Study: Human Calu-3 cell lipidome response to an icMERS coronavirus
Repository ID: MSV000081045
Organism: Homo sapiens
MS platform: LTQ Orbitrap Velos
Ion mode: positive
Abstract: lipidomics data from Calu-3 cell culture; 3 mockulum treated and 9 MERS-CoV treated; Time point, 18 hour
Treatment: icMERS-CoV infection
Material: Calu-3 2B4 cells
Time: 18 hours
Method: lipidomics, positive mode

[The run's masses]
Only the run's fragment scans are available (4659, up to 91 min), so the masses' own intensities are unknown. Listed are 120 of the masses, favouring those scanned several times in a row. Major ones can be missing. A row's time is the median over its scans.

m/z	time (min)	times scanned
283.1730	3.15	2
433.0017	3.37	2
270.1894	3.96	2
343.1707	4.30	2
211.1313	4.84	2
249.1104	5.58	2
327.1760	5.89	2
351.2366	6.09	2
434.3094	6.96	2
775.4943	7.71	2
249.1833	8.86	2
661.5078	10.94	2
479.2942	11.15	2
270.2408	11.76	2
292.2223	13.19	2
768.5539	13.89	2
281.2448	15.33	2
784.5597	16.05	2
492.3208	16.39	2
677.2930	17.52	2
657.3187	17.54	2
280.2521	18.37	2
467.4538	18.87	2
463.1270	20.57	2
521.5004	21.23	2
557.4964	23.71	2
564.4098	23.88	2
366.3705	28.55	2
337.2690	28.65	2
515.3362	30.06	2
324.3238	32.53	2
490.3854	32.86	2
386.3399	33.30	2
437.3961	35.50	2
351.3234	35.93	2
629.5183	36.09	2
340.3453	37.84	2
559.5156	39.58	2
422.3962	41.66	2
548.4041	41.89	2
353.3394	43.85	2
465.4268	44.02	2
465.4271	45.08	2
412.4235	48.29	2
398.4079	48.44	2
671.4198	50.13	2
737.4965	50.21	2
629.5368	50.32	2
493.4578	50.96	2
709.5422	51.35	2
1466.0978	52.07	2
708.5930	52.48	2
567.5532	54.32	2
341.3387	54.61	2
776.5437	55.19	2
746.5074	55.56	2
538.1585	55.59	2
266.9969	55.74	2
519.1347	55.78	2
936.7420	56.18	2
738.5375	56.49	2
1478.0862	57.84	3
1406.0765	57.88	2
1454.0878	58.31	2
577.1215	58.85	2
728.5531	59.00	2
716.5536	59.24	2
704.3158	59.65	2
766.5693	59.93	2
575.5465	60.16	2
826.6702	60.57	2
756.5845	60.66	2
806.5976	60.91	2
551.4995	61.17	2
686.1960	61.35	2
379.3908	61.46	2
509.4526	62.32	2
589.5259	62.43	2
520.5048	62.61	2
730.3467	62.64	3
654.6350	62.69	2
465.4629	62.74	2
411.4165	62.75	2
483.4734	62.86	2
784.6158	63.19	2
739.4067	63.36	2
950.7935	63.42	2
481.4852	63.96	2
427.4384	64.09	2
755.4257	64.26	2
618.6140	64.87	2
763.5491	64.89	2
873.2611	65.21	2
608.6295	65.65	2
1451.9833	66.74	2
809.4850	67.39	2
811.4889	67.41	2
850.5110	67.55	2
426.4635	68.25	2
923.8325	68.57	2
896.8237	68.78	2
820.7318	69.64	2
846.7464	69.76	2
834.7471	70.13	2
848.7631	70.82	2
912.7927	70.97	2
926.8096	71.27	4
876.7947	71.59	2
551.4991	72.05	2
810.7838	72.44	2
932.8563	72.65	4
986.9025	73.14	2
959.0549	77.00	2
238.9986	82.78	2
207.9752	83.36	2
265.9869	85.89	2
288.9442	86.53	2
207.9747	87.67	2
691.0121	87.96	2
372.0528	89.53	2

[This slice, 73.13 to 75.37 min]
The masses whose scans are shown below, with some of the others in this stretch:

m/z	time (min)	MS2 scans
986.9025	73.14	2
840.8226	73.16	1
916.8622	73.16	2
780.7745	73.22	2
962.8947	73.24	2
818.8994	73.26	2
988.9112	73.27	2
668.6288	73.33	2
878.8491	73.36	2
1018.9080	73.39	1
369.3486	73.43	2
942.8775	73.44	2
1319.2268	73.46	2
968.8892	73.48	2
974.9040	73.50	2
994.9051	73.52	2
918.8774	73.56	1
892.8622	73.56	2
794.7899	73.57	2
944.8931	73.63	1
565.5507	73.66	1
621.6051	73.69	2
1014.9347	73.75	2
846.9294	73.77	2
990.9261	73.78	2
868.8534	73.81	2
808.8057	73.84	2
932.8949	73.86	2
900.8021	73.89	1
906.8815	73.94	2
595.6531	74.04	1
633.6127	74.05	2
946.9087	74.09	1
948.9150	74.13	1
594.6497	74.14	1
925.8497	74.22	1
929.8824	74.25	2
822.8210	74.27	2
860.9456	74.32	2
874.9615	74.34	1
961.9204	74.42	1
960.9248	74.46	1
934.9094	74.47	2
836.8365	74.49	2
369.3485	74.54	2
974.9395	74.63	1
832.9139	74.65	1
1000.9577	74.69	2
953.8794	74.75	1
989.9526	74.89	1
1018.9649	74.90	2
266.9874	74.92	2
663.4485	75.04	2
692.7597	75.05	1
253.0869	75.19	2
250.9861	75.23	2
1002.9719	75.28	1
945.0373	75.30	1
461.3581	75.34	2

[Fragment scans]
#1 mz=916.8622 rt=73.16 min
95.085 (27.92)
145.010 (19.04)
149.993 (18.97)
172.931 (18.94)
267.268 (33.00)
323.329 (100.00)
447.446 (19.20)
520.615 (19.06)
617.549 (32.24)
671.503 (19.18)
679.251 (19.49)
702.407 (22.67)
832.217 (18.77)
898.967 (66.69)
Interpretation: Best ion formula, uncertain: C59H114NO5+.

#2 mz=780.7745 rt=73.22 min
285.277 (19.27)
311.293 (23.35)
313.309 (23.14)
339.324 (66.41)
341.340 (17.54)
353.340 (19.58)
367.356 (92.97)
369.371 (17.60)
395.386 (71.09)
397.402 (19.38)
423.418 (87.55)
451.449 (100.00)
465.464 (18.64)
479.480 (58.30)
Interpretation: Best ion formula, uncertain: C50H102NO4+.

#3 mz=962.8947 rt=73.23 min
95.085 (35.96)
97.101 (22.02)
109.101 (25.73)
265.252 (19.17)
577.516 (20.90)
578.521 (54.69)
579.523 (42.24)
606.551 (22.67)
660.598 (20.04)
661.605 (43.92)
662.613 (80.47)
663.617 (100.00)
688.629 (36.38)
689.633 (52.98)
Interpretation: Best ion formula, uncertain: C61H118NO6+. What was isolated is the M+2 isotope of that ion.

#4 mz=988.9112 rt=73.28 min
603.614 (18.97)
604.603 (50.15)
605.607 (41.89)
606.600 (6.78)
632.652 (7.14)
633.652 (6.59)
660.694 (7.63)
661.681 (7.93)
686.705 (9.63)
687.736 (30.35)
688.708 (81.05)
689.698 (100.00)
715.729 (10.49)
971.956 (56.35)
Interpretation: Best ion formula, uncertain: C63H120NO6+. What was isolated is the M+2 isotope of that ion.

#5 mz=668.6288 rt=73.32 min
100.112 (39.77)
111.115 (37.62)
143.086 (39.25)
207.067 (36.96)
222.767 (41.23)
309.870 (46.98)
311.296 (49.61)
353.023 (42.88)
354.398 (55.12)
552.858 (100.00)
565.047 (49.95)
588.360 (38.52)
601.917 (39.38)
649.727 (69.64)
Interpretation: Ion formula C45H82NO2+; adduct and structure open. This scan alone may not settle the call.

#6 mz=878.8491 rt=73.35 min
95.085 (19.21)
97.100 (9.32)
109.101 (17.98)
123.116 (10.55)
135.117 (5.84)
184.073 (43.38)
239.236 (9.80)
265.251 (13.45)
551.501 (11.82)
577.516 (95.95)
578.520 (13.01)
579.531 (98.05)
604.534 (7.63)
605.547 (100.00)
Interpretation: Low-mass fragments fit 135.117 C10H15+, 123.116 C9H15+, 109.101 C8H13+, 97.100 C7H13+, 95.085 C7H11+.

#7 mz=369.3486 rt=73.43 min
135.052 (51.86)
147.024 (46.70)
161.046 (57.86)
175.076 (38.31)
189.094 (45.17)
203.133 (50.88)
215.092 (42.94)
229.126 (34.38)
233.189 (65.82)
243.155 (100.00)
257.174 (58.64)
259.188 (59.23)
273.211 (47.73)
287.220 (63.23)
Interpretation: Ion formula C27H45+; adduct and structure open. This scan alone may not settle the call. Much of the strong signal is not assigned to this ion.

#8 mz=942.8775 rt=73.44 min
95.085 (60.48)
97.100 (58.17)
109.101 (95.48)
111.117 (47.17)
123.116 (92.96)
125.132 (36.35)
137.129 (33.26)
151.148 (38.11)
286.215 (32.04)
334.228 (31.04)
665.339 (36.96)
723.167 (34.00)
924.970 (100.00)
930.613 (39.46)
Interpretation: Best ion formula, uncertain: C61H116NO5+. This scan alone may not settle the call.

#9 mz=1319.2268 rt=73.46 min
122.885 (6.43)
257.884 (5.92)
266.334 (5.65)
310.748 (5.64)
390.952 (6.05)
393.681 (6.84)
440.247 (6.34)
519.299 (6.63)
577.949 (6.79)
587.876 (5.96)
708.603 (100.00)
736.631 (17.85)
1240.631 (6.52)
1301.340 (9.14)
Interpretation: Best ion formula, uncertain: C90H160NO4+. This ion alone may not settle the call. Much of the strong signal is not assigned to this ion.

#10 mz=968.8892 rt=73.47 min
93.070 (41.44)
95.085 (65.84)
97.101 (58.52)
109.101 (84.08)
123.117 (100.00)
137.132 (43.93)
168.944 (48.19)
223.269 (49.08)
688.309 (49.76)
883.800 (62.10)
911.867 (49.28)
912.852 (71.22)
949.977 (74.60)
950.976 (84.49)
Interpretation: Best ion formula, uncertain: C63H118NO5+. This scan alone may not settle the call.

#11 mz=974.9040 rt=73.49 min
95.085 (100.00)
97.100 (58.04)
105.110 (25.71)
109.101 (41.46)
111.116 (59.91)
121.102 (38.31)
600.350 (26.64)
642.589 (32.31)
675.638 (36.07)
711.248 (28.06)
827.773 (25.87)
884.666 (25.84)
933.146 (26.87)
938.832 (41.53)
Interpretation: Best ion formula, uncertain: C62H120NO6+.

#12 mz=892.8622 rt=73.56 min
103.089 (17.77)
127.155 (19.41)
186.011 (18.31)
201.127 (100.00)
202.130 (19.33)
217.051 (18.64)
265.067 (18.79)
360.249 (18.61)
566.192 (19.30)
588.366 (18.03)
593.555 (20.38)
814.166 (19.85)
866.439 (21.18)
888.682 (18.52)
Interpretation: Best ion formula, uncertain: C57H114NO5+.

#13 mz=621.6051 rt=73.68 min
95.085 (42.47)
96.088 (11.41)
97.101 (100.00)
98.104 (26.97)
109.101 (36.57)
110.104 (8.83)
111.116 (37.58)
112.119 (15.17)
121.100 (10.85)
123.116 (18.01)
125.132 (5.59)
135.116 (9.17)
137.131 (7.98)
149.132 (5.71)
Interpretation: Low-mass fragments fit 123.116 C9H15+, 111.116 C8H15+, 109.101 C8H13+, 97.101 C7H13+, 95.085 C7H11+. Formula candidates: C43H77N2+ 0.18.

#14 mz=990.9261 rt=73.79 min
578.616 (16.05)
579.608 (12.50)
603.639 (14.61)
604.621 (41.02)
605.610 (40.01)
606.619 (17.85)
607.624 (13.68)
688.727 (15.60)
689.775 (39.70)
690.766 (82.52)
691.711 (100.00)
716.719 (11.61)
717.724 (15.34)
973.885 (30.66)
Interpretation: Best ion formula, uncertain: C63H122NO6+. What was isolated is the M+2 isotope of that ion.

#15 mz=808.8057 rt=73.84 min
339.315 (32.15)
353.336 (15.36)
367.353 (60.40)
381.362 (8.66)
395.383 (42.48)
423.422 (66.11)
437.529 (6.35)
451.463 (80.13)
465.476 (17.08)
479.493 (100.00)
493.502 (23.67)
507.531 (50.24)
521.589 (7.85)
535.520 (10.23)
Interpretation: Best ion formula, uncertain: C52H106NO4+. This scan alone may not settle the call.

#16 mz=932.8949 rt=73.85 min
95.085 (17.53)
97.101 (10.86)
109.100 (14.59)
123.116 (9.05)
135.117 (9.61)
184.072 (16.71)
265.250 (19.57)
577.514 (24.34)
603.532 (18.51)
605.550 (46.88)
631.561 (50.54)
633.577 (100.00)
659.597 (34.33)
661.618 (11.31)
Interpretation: Best ion formula, uncertain: C60H118NO5+.

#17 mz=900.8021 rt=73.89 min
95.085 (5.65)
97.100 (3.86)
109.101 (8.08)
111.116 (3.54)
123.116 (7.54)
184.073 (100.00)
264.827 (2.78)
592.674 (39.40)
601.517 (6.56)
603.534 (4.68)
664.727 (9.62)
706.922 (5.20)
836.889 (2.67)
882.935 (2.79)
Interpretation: Low-mass fragments fit 123.116 C9H15+, 109.101 C8H13+, 95.085 C7H11+.

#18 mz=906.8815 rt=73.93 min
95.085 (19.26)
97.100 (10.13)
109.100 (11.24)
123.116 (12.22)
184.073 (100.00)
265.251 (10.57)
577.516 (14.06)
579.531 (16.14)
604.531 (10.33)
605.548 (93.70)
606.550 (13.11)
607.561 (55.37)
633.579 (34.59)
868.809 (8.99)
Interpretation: Low-mass fragments fit 123.116 C9H15+, 109.100 C8H13+, 97.100 C7H13+, 95.085 C7H11+.

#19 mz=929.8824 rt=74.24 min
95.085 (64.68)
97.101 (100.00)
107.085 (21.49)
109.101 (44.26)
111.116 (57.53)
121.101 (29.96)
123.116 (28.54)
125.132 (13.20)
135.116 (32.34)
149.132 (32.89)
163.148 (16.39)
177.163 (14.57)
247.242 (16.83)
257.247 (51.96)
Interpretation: Likely formula C61H116O5 ([M+H]+, ion C61H117O5+).

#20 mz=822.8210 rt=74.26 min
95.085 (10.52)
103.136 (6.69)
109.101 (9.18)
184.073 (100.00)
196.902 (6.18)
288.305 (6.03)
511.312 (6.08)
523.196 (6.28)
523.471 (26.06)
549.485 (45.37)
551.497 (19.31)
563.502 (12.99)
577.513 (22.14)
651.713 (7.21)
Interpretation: Low-mass fragments fit 109.101 C8H13+, 95.085 C7H11+.

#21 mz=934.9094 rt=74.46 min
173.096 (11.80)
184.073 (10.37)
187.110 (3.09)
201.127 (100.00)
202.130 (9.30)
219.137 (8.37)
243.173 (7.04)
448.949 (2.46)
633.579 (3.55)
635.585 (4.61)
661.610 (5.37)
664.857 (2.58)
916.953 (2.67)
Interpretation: Best ion formula, uncertain: C60H120NO5+.

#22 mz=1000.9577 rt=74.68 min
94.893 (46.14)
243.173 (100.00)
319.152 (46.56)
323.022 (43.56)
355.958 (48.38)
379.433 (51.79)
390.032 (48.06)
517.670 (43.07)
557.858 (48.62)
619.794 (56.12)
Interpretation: Best ion formula, uncertain: C65H126NO5+. This scan alone may not settle the call.

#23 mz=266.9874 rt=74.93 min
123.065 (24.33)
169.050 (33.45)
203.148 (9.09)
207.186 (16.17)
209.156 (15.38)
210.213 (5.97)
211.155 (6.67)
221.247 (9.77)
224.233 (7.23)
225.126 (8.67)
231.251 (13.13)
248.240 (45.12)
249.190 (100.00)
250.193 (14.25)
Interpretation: Reads as inorganic or metal-containing ion. This scan alone may not settle the call.

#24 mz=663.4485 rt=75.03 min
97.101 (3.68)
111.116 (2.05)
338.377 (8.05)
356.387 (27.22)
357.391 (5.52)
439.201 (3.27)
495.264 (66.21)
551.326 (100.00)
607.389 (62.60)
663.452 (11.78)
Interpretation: Neutral losses: C4H8 to 607.389. [M+H]+ of C42H63O4P; best candidate, uncertain: Tris(2,4-di-tert-butylphenyl)phosphate, CC(C)(C)c1ccc(OP(=O)(Oc2ccc(C(C)(C)C)cc2C(C)(C)C)Oc2ccc(C(C)(C)C)cc2C(C)(C)C)c(C(C)(C)C)c1.
Possible structures for C42H63O4P [M+H]+ (probability):
  Tris(2,4-di-tert-butylphenyl)phosphate, CC(C)(C)c1ccc(OP(=O)(Oc2ccc(C(C)(C)C)cc2C(C)(C)C)Oc2ccc(C(C)(C)C)cc2C(C)(C)C)c(C(C)(C)C)c1: 65%
  something else: 35%

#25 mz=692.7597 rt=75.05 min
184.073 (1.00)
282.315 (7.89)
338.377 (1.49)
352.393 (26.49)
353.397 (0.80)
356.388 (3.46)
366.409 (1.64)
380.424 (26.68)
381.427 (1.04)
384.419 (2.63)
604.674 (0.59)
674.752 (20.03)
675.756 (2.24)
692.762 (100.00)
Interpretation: Reads as inorganic or metal-containing ion. This scan alone may not settle the call.

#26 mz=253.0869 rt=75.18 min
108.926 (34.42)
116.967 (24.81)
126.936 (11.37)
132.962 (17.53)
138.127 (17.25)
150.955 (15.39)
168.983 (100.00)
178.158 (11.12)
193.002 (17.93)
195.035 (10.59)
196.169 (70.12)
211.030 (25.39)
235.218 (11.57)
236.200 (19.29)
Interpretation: No annotation.

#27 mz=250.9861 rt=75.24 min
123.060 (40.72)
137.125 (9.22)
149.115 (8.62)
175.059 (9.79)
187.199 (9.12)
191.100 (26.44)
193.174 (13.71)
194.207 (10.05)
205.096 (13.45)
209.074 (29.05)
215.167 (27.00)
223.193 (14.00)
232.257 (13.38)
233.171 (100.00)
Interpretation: Reads as inorganic or metal-containing ion. This scan alone may not settle the call.

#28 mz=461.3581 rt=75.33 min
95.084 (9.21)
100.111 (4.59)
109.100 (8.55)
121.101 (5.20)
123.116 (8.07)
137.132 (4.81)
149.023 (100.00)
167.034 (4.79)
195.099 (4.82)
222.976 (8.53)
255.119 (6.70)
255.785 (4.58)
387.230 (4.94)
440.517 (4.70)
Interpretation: Likely formula C29H48O4 ([M+H]+, ion C29H49O4+). Likely class: Benzene and substituted derivatives. This scan alone may not settle the call.
Possible structures for C29H48O4 [M+H]+ (probability):
  1-O-decyl 2-O-undecyl benzene-1,2-dicarboxylate, CCCCCCCCCCCOC(=O)c1ccccc1C(=O)OCCCCCCCCCC: 21%
  2-henicosoxycarbonylbenzoic acid, CCCCCCCCCCCCCCCCCCCCCOC(=O)c1ccccc1C(=O)O: 10%
  something else: 69%

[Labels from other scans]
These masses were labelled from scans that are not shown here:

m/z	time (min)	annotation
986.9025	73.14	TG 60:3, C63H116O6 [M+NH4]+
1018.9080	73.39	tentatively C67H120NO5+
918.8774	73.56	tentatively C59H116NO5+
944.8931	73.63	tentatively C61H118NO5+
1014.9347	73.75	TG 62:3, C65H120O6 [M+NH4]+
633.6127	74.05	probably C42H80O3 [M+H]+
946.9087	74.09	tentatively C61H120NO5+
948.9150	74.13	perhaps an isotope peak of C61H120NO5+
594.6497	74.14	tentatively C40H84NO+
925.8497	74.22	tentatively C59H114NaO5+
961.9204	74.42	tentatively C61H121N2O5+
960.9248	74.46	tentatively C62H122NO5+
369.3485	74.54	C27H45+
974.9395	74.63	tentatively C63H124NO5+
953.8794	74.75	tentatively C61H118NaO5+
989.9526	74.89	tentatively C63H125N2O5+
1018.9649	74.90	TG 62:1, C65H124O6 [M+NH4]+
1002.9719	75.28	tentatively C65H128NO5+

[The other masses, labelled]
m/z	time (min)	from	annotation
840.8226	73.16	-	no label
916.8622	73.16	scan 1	tentatively C59H114NO5+
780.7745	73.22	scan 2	tentatively C50H102NO4+
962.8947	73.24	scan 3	perhaps an isotope peak of C61H118NO6+
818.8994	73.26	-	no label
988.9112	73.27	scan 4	perhaps an isotope peak of C63H120NO6+
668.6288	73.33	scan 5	probably C45H82NO2+
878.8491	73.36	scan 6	no label
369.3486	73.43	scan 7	probably C27H45+ (the spectrum may be mixed)
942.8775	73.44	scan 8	tentatively C61H116NO5+
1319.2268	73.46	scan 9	tentatively C90H160NO4+ (the spectrum may be mixed)
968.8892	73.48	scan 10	tentatively C63H118NO5+
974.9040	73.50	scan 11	tentatively C62H120NO6+
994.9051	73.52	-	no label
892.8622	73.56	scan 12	tentatively C57H114NO5+
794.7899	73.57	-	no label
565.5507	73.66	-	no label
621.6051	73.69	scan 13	no label
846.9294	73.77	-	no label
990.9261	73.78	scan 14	perhaps an isotope peak of C63H122NO6+
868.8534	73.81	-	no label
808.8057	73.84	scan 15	tentatively C52H106NO4+
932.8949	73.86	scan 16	tentatively C60H118NO5+
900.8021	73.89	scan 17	no label
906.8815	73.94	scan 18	no label
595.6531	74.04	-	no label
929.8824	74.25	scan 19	probably C61H116O5 [M+H]+
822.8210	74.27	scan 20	no label
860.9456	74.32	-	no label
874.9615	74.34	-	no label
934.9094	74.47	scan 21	tentatively C60H120NO5+
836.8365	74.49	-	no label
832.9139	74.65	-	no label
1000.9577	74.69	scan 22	tentatively C65H126NO5+
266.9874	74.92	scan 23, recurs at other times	probably an inorganic or metal-containing ion (perhaps background, or a peak's tail)
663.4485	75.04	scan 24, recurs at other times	tentatively Tris(2,4-di-tert-butylphenyl)phosphate, C42H63O4P [M+H]+, usually a lab contaminant (perhaps background, or a peak's tail)
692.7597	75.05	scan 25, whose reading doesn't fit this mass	no label
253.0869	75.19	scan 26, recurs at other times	no label (perhaps background, or a peak's tail)
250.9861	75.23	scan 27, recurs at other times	probably an inorganic or metal-containing ion (perhaps background, or a peak's tail)
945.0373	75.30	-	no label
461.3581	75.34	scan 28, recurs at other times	probably C29H48O4 [M+H]+ (perhaps background, or a peak's tail)